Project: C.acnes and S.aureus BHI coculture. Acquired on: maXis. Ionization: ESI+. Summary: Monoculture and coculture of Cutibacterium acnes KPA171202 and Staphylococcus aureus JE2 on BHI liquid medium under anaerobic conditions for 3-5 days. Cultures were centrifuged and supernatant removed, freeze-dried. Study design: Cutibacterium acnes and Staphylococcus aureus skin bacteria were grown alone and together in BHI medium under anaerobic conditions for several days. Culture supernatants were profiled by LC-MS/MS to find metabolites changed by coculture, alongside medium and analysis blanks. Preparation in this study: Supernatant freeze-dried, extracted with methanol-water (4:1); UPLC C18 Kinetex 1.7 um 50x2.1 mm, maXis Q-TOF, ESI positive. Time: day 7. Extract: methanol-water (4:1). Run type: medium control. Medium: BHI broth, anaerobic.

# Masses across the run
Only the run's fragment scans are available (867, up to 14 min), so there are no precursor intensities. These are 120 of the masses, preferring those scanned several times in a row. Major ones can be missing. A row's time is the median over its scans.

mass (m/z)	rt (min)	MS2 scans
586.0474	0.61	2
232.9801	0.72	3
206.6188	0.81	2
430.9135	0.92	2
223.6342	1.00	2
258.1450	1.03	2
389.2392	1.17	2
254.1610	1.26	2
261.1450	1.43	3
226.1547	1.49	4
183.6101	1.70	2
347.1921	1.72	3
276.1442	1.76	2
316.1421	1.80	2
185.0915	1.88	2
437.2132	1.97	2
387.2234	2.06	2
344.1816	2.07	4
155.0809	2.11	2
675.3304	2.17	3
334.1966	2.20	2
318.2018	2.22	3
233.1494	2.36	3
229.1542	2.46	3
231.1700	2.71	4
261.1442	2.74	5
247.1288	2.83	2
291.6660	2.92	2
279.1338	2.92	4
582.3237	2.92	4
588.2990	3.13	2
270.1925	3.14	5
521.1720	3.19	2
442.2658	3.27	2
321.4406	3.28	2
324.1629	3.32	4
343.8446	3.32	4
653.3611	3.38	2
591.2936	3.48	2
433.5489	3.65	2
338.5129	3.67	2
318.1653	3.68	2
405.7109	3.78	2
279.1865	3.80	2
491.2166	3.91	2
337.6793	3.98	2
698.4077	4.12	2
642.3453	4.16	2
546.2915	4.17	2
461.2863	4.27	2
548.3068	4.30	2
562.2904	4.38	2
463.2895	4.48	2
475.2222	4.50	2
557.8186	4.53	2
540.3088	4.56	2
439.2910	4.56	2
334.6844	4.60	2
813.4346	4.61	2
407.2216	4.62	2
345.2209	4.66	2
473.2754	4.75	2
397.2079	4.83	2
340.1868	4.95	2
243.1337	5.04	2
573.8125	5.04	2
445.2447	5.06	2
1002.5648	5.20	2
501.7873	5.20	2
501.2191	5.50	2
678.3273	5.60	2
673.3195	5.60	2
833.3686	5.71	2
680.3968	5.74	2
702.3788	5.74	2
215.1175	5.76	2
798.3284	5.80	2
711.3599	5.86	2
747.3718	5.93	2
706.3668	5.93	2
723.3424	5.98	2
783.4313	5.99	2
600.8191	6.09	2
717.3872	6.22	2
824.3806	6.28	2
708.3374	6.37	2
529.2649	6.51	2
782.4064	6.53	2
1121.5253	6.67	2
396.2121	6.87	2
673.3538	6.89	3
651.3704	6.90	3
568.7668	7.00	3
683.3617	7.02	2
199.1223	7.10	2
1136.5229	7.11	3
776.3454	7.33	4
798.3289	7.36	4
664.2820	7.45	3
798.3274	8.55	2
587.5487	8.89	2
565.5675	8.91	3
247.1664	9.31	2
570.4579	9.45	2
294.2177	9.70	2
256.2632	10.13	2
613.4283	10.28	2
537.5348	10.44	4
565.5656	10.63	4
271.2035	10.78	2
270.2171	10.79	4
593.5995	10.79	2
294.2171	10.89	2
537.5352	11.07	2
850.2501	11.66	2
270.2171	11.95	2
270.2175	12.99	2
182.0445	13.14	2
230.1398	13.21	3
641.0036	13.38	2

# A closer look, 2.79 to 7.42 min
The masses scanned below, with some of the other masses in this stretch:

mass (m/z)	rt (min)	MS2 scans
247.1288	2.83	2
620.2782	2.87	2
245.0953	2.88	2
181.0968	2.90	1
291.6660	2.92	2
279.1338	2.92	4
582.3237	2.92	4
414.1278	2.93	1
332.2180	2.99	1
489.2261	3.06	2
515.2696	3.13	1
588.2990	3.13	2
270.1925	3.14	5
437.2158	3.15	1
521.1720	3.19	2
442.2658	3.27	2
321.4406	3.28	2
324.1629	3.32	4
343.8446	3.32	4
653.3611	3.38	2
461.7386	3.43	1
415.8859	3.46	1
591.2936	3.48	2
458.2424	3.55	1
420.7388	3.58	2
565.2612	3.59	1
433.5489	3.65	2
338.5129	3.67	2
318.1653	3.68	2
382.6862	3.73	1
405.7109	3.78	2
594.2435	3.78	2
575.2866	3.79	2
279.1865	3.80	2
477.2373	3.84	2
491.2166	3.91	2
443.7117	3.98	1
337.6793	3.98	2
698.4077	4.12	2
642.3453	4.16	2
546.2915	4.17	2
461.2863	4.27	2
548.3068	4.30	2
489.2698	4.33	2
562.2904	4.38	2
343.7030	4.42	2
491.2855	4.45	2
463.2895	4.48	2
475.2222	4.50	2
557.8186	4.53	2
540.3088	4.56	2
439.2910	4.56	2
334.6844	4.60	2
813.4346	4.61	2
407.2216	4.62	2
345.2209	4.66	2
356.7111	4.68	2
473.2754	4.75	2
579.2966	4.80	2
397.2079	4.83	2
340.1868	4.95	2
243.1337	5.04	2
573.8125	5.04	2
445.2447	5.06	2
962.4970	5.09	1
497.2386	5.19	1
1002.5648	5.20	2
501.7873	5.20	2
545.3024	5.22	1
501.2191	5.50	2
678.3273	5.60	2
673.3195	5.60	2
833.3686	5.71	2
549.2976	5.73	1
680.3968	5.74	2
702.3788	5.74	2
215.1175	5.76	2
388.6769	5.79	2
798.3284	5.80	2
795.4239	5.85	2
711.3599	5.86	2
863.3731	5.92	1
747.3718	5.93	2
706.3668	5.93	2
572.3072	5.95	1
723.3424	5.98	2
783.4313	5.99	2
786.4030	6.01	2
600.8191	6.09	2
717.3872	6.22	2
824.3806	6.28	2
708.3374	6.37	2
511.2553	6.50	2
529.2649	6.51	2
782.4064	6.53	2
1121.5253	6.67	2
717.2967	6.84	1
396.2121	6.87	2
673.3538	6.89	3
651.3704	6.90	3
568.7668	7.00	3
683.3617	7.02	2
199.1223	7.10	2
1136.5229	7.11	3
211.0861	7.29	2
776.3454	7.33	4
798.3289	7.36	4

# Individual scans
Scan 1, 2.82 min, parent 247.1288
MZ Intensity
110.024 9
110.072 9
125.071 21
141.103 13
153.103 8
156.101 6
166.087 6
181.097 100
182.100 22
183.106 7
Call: Ion formula probably C10H19N2O5+. This scan alone may not settle the call. Confidence 0.86.
Fragment ions: 110.024 = C5H4NO2+ | 125.071 = C6H9N2O+ (loss of C4H10O4) | 156.101 = C8H14NO2+ (loss of C2H5NO3) | 181.097 = C9H13N2O2+

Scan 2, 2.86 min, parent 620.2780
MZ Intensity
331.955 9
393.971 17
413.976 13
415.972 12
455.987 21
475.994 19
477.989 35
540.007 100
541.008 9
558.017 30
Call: Ion formula probably C25H42N5O13+. This scan alone may not settle the call. Some main peaks are unassigned, so the spectrum may be mixed.

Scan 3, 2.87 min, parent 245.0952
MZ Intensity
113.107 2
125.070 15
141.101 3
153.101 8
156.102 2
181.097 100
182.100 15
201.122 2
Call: [M+H]+ of C10H16N2O3S; a weak lead is Cyclo(L-Pro-OMet), C[S+]([O-])CCC1NC(=O)C2CCCN2C1=O or something close to it. Confidence 0.63. Class: Carboxylic acids and derivatives.
Fragment ions: 125.070 = C6H9N2O+ (loss of C4H8O2S) | 153.101 = C8H13N2O+ (loss of C2H4O2S) | 181.097 = C9H13N2O2+ (loss of CH4OS)

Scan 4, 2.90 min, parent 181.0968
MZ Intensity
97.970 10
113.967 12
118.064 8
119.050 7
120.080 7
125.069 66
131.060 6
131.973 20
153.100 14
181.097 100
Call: Ion formula probably C9H13N2O2+. Confidence 0.80.
Fragment ions: 118.064 = C8H8N+ (loss of CH5NO2) | 120.080 = C8H10N+ (loss of CH3NO2) | 125.069 = C6H9N2O+ (loss of C3H4O) | 131.060 = C8H7N2+ | 181.097 = precursor

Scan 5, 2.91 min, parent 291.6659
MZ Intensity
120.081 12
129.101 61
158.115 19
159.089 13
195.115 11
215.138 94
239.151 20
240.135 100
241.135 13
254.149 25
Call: No formula scored well. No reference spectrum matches.

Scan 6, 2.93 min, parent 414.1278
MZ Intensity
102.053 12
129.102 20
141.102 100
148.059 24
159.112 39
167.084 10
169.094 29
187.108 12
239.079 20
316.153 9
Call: Ion C13H25N3O10P+, likely [M+H]+ of C13H24N3O10P; structure open. Confidence 0.88.
Fragment ions: 129.102 = C6H13N2O+ | 141.102 = C7H13N2O+ | 148.059 = C5H10NO4+ | 159.112 = C7H15N2O2+ | 187.108 = C8H15N2O3+ | 239.079 = C7H16N2O5P+ (loss of C6H9NO5)
Candidates for C13H24N3O10P [M+H]+, with the chance of each: CC(C)C(NC(=O)C(N)COP(=O)(O)O)C(=O)NC(CCC(=O)O)C(=O)O (in silico) (19%) | something else (81%)

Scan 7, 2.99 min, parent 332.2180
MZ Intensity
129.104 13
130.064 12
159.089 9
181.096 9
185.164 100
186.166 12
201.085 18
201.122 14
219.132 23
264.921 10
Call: Ion formula probably C15H30N3O5+. Confidence 0.58.
Fragment ions: 130.064 = C9H8N+ | 181.096 = C9H13N2O2+ | 185.164 = C10H21N2O+ (loss of C5H9NO4) | 201.085 = C8H13N2O4+ (loss of C7H17NO) | 201.122 = C9H17N2O3+ (loss of C6H13NO2) | 219.132 = C9H19N2O4+ (loss of C6H11NO)

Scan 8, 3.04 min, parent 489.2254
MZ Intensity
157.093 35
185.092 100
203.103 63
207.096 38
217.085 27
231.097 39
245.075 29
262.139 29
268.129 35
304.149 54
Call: No formula scored well. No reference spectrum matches.

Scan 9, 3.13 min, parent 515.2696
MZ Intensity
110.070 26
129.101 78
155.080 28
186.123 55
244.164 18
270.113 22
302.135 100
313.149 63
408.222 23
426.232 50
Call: No formula scored well. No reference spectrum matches.

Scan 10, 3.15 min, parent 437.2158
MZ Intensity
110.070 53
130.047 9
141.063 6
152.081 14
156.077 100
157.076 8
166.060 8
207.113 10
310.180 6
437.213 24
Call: Fragments with one fitting formula: 166.060 C7H8N3O2+, 157.076 C10H9N2+, 152.081 C7H10N3O+. No formula scored well. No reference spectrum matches.

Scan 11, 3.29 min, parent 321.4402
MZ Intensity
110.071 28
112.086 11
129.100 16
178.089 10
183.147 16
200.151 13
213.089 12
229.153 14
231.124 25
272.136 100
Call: Fragments with one fitting formula: 112.086 C5H10N3+. No formula scored well. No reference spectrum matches.

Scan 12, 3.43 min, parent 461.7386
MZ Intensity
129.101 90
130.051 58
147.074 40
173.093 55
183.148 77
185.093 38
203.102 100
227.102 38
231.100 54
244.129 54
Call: No formula scored well. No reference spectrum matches.

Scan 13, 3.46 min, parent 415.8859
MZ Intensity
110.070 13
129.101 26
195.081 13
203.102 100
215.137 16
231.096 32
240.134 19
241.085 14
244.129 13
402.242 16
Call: No formula scored well. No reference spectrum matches.

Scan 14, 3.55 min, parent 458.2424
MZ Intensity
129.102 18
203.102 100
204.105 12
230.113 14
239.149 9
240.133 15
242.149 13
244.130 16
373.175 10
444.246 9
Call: Fragments with one fitting formula: 129.102 C6H13N2O+. No formula scored well. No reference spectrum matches.

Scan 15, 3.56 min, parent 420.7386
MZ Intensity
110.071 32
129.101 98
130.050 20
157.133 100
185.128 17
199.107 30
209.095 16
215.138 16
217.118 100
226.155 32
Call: Fragments with one fitting formula: 157.133 C8H17N2O+, 130.050 C5H8NO3+, 129.101 C6H13N2O+. No formula scored well. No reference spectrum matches.

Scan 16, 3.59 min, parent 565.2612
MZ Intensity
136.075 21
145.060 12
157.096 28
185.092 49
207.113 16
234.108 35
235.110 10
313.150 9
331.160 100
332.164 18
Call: Ion C25H37N6O9+, likely [M+H]+ of C25H36N6O9; structure open. Confidence 0.86.
Fragment ions: 136.075 = C8H10NO+ | 145.060 = C5H9N2O3+ | 157.096 = C7H13N2O2+ | 185.092 = C8H13N2O3+ | 234.108 = C8H16N3O5+ | 313.150 = C13H21N4O5+ | 331.160 = C13H23N4O6+
Candidates for C25H36N6O9 [M+H]+, with the chance of each: CC(N)C(=O)NC(Cc1ccc(O)cc1)C(=O)N1CCCC1C(=O)NC(CO)C(=O)NCC(=O)NC(C)C(=O)O (in silico) (11%) | something else (89%)

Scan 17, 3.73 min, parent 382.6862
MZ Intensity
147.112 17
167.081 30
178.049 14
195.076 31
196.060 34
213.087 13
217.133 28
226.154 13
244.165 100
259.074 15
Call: Fragments with one fitting formula: 167.081 C8H11N2O2+, 147.112 C6H15N2O2+. No formula scored well. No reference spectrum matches.

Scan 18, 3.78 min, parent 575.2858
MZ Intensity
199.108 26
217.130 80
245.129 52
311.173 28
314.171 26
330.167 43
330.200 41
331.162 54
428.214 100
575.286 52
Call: No formula scored well. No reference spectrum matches.

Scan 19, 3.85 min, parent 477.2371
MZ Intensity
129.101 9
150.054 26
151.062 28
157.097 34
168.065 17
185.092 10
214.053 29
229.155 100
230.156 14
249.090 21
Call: Ion C20H37N4O7S+, likely [M+H]+ of C20H36N4O7S; structure open. Confidence 0.89. Class: Polypeptides.
Fragment ions: 129.101 = C6H13N2O+ | 150.054 = C8H8NO2+ | 151.062 = C8H9NO2+• | 157.097 = C7H13N2O2+ | 168.065 = C8H10NO3+ | 185.092 = C8H13N2O3+
Candidates for C20H36N4O7S [M+H]+, with the chance of each: CCC(C)C(NC(=O)C1CCCN1C(=O)C(CCS(C)=O)NC(=O)C(N)C(C)O)C(=O)O (in silico) (8%) | CC(C)CC(NC(=O)C1CCCN1C(=O)C(CCS(C)=O)NC(=O)C(N)C(C)O)C(=O)O (in silico) (3%) | something else (89%)

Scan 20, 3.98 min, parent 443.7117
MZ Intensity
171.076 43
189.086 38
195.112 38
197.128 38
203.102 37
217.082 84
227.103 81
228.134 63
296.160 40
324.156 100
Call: Fragments with one fitting formula: 171.076 C7H11N2O3+. No formula scored well. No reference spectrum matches.

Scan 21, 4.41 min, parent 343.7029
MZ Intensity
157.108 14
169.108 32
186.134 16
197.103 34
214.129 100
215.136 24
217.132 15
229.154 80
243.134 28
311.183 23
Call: No formula scored well. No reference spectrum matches.

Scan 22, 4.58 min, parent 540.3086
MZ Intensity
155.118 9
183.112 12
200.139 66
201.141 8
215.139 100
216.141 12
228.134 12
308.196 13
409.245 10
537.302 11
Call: Fragments with one fitting formula: 155.118 C8H15N2O+. Candidate ion formulas, none certain: C27H46N3O6S+ 0.20. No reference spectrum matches.

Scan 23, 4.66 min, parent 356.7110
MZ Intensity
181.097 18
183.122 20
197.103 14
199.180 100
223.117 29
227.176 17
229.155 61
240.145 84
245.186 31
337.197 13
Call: No formula scored well. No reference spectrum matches.

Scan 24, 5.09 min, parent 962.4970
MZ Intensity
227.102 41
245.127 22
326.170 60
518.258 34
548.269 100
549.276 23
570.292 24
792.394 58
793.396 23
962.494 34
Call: Ion C48H68N9O12+, likely [M+H]+ of C48H67N9O12; structure open. Confidence 0.84. Class: Carboxylic acids and derivatives.
Fragment ions: 227.102 = C10H15N2O4+ | 245.127 = C14H17N2O2+ | 962.494 = precursor
Candidates for C48H67N9O12 [M+H]+, with the chance of each: CC(NC(=O)C(N)C(C)C)C(=O)N1CCCC1C(=O)NC(Cc1ccccc1)C(=O)N1CCCC1C(=O)NC(CCC(=O)O)C(=O)NC(C(=O)NC(Cc1ccccc1)C(=O)NCC(=O)O)C(C)C (in silico) (14%) | something else (86%)

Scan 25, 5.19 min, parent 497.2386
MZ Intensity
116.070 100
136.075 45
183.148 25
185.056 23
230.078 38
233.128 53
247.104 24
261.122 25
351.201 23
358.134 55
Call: Fragments with one fitting formula: 136.075 C8H10NO+, 116.070 C5H10NO2+. No formula scored well. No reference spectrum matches.

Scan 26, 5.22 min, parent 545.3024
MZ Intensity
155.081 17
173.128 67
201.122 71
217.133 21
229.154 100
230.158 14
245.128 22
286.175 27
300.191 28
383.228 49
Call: Fragments with one fitting formula: 173.128 C8H17N2O2+, 155.081 C7H11N2O2+. No formula scored well. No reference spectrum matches.

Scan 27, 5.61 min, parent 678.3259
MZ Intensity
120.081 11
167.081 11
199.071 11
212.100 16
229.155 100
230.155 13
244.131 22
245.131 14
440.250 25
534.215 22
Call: Fragments with one fitting formula: 167.081 C8H11N2O2+, 120.081 C8H10N+. No formula scored well. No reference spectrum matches.

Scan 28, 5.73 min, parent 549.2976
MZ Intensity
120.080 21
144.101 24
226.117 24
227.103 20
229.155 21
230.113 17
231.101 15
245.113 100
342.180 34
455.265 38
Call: Fragments with one fitting formula: 144.101 C7H14NO2+, 120.080 C8H10N+. No formula scored well. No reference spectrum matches.

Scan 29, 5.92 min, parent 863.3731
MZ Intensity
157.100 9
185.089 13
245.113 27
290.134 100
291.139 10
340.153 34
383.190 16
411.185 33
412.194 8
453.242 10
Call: Ion formula probably C38H55N8O15+. Confidence 0.59.
Fragment ions: 157.100 = C12H13+ | 245.113 = C11H13N6O+

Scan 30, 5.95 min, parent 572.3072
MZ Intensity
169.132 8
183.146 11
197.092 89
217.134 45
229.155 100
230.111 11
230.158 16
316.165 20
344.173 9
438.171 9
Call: Ion C29H42N5O7+, likely [M+H]+ of C29H41N5O7; structure open.

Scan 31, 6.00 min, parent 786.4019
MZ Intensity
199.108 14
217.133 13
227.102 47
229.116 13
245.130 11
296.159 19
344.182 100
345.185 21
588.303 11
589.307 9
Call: Ion C38H56N7O11+, likely [M+H]+ of C38H55N7O11; structure open. Confidence 0.78.
Fragment ions: 217.133 = C13H17N2O+ | 227.102 = C10H15N2O4+ | 229.116 = C8H15N5O3+• | 588.303 = C34H42N3O6+ (loss of C4H14N4O5)

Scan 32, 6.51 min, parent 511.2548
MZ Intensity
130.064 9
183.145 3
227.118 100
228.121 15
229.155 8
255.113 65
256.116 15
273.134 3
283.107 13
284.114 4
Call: Ion C27H35N4O6+, likely [M+H]+ of C27H34N4O6; structure open. Confidence 0.94.
Fragment ions: 130.064 = C9H8N+ | 227.118 = C14H15N2O+ | 229.155 = C11H21N2O3+ | 255.113 = C15H15N2O2+ | 283.107 = C16H15N2O3+

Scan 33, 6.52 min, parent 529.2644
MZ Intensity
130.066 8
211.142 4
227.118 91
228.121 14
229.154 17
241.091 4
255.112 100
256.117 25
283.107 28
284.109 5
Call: Ion formula probably C27H37N4O7+. This ion alone may not settle the call. Confidence 0.89.
Fragment ions: 211.142 = C11H19N2O2+ | 229.154 = C11H21N2O3+ | 255.112 = C15H15N2O2+ | 283.107 = C16H15N2O3+

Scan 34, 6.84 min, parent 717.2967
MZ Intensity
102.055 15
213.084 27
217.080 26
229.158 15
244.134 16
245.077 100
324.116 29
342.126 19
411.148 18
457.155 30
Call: Ion C29H45N6O15+, likely [M+H]+ of C29H44N6O15; structure open. Confidence 0.78.
Fragment ions: 102.055 = C4H8NO2+ | 217.080 = C8H13N2O5+ | 229.158 = C16H21O+ | 245.077 = C10H9N6O2+ | 342.126 = C26H16N+

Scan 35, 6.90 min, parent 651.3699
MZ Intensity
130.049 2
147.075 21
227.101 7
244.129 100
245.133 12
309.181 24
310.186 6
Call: Composition C31H51N6O9+; not identified further. Confidence 0.95.
Fragment ions: 147.075 = C5H11N2O3+ | 309.181 = C17H21N6+

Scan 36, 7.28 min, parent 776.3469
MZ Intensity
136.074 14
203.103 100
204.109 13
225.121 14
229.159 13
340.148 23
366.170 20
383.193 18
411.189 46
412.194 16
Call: Ion C35H50N7O13+, likely [M+H]+ of C35H49N7O13; structure open. Confidence 0.90. Class: Polypeptides.
Fragment ions: 136.074 = C6H8N4+• | 204.109 = C6H14N5O3+ | 411.189 = C23H27N2O5+
Candidates for C35H49N7O13 [M+H]+, with the chance of each: CC(C)CC(NC(=O)C1CCC(=O)N1)C(=O)NC(CC(=O)O)C(=O)NC(C)C(=O)NC(Cc1ccc(O)cc1)C(=O)N1CCCC1C(=O)NC(CO)C(=O)O (in silico) (10%) | something else (90%)

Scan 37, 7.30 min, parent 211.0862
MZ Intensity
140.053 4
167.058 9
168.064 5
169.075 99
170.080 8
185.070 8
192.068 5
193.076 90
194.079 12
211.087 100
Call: [M+H]+ of 1-acetyl beta carboline (C13H10N2O); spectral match. CC(=O)c1nccc2c1[nH]c1ccccc12.
Fragment ions: 169.075 = C11H9N2+ (loss of C2H2O) | 185.070 = C11H9N2O+ (loss of C2H2) | 193.076 = C13H9N2+ (loss of H2O) | 211.087 = precursor

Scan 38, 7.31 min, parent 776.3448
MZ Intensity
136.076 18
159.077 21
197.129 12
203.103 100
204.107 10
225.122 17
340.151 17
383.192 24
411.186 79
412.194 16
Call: Ion C35H50N7O13+, likely [M+H]+ of C35H49N7O13; structure open. Confidence 0.93.
Fragment ions: 159.077 = C6H11N2O3+ | 225.122 = C11H17N2O3+ | 340.151 = C16H18N7O2+ | 383.192 = C17H27N4O6+
Candidates for C35H49N7O13 [M+H]+, with the chance of each: CC(C)CC(NC(=O)C1CCC(=O)N1)C(=O)NC(CC(=O)O)C(=O)NC(C)C(=O)NC(Cc1ccc(O)cc1)C(=O)N1CCCC1C(=O)NC(CO)C(=O)O (in silico) (10%) | something else (90%)

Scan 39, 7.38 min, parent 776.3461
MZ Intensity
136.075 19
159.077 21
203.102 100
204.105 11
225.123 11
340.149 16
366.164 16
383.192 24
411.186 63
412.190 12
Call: Ion C35H50N7O13+, likely [M+H]+ of C35H49N7O13; structure open. Confidence 0.95. Class: Polypeptides.
Fragment ions: 136.075 = C8H10NO+ | 203.102 = C8H15N2O4+ | 225.123 = C11H17N2O3+
Candidates for C35H49N7O13 [M+H]+, with the chance of each: CC(C)CC(NC(=O)C1CCC(=O)N1)C(=O)NC(CC(=O)O)C(=O)NC(C)C(=O)NC(Cc1ccc(O)cc1)C(=O)N1CCCC1C(=O)NC(CO)C(=O)O (in silico) (10%) | something else (90%)

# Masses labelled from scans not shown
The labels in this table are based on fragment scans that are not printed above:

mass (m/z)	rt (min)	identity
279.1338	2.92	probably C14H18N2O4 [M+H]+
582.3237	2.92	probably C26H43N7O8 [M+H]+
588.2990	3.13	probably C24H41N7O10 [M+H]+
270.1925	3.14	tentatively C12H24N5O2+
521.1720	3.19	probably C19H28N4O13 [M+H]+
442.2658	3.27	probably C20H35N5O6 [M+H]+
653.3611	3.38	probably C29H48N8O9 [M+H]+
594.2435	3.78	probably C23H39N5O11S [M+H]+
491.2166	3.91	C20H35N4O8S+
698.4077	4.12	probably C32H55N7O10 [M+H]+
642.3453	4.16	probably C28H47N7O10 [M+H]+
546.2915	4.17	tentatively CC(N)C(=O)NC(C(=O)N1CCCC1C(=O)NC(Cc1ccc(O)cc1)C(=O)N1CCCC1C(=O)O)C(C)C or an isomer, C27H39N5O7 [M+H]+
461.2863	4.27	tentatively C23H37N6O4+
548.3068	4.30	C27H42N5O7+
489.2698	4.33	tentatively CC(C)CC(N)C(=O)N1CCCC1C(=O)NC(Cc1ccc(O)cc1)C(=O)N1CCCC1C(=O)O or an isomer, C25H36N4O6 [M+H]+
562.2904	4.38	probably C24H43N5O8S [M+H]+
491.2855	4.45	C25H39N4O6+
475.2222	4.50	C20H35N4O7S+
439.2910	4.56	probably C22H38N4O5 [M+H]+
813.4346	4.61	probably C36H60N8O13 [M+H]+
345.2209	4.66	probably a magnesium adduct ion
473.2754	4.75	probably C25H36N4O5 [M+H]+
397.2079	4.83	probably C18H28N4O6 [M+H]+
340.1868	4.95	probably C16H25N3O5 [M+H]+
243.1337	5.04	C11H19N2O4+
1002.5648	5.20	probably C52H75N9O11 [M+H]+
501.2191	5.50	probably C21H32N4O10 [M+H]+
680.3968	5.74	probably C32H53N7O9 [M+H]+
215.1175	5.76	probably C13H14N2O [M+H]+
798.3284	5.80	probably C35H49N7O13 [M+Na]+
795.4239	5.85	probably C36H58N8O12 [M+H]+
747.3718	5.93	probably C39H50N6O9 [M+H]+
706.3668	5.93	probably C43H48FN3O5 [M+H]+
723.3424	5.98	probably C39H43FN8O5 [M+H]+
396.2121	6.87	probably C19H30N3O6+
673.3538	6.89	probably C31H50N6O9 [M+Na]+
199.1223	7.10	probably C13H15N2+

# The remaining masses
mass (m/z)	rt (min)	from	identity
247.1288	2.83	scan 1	tentatively C10H19N2O5+
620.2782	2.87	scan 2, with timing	tentatively C25H42N5O13+ (the spectrum may be mixed), though it may just be [M+K]+ of the molecule that gives 582.3237 (C26H43N7O8)
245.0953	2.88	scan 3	tentatively Cyclo(L-Pro-OMet) or an isomer, C10H16N2O3S [M+H]+
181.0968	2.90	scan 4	tentatively C9H13N2O2+
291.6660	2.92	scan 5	unknown
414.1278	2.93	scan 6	probably C13H24N3O10P [M+H]+
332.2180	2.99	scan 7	tentatively C15H30N3O5+
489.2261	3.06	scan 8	unknown
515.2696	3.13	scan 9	unknown
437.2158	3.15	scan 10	unknown
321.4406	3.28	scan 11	unknown
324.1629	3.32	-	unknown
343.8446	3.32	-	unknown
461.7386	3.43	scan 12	unknown
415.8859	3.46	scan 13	unknown
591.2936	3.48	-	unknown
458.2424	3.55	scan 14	unknown
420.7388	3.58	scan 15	unknown
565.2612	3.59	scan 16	probably C25H36N6O9 [M+H]+
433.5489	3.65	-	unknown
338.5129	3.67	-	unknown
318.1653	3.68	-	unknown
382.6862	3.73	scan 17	unknown
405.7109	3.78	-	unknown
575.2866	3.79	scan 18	unknown
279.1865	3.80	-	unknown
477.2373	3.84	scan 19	probably C20H36N4O7S [M+H]+
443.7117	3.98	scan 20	unknown
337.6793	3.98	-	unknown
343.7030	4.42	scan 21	unknown
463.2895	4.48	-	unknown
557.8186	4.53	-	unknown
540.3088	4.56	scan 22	unknown
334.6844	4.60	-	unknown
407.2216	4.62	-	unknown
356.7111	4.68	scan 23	unknown
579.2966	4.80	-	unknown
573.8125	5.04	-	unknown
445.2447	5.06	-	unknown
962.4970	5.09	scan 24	probably C48H67N9O12 [M+H]+
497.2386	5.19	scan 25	unknown
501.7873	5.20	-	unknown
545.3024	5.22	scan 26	unknown
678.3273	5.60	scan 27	unknown
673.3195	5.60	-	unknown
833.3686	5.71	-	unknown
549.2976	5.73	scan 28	unknown
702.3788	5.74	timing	probably [M+Na]+ of the molecule that gives 680.3968 (C32H53N7O9)
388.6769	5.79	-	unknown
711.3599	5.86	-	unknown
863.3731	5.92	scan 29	tentatively C38H55N8O15+
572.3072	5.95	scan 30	probably C29H41N5O7 [M+H]+
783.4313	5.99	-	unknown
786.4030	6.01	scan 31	probably C38H55N7O11 [M+H]+
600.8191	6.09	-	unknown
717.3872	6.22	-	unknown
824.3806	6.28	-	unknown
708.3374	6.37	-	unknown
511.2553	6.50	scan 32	probably C27H34N4O6 [M+H]+
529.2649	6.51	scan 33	tentatively C27H37N4O7+
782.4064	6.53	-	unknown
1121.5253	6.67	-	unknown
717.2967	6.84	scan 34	probably C29H44N6O15 [M+H]+
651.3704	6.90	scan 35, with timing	probably [M+H]+ of the molecule that gives 673.3538 (C31H50N6O9)
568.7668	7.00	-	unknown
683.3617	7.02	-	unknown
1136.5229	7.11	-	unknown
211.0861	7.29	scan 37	putatively 1-acetyl beta carboline, C13H10N2O [M+H]+
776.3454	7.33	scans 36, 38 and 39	probably C35H49N7O13 [M+H]+
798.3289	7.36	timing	probably [M+Na]+ of the molecule that gives 776.3454 (C35H49N7O13)

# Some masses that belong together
- At 5.74 min, 2 masses probably come from one molecule, C32H53N7O9: 680.3968 [M+H]+ and 702.3788 [M+Na]+.
- At 6.89 min, 2 masses probably come from one molecule, C31H50N6O9: 673.3538 [M+Na]+ and 651.3704 [M+H]+.
- At 7.33 min, 2 masses probably come from one molecule, C35H49N7O13: 776.3454 [M+H]+ and 798.3289 [M+Na]+.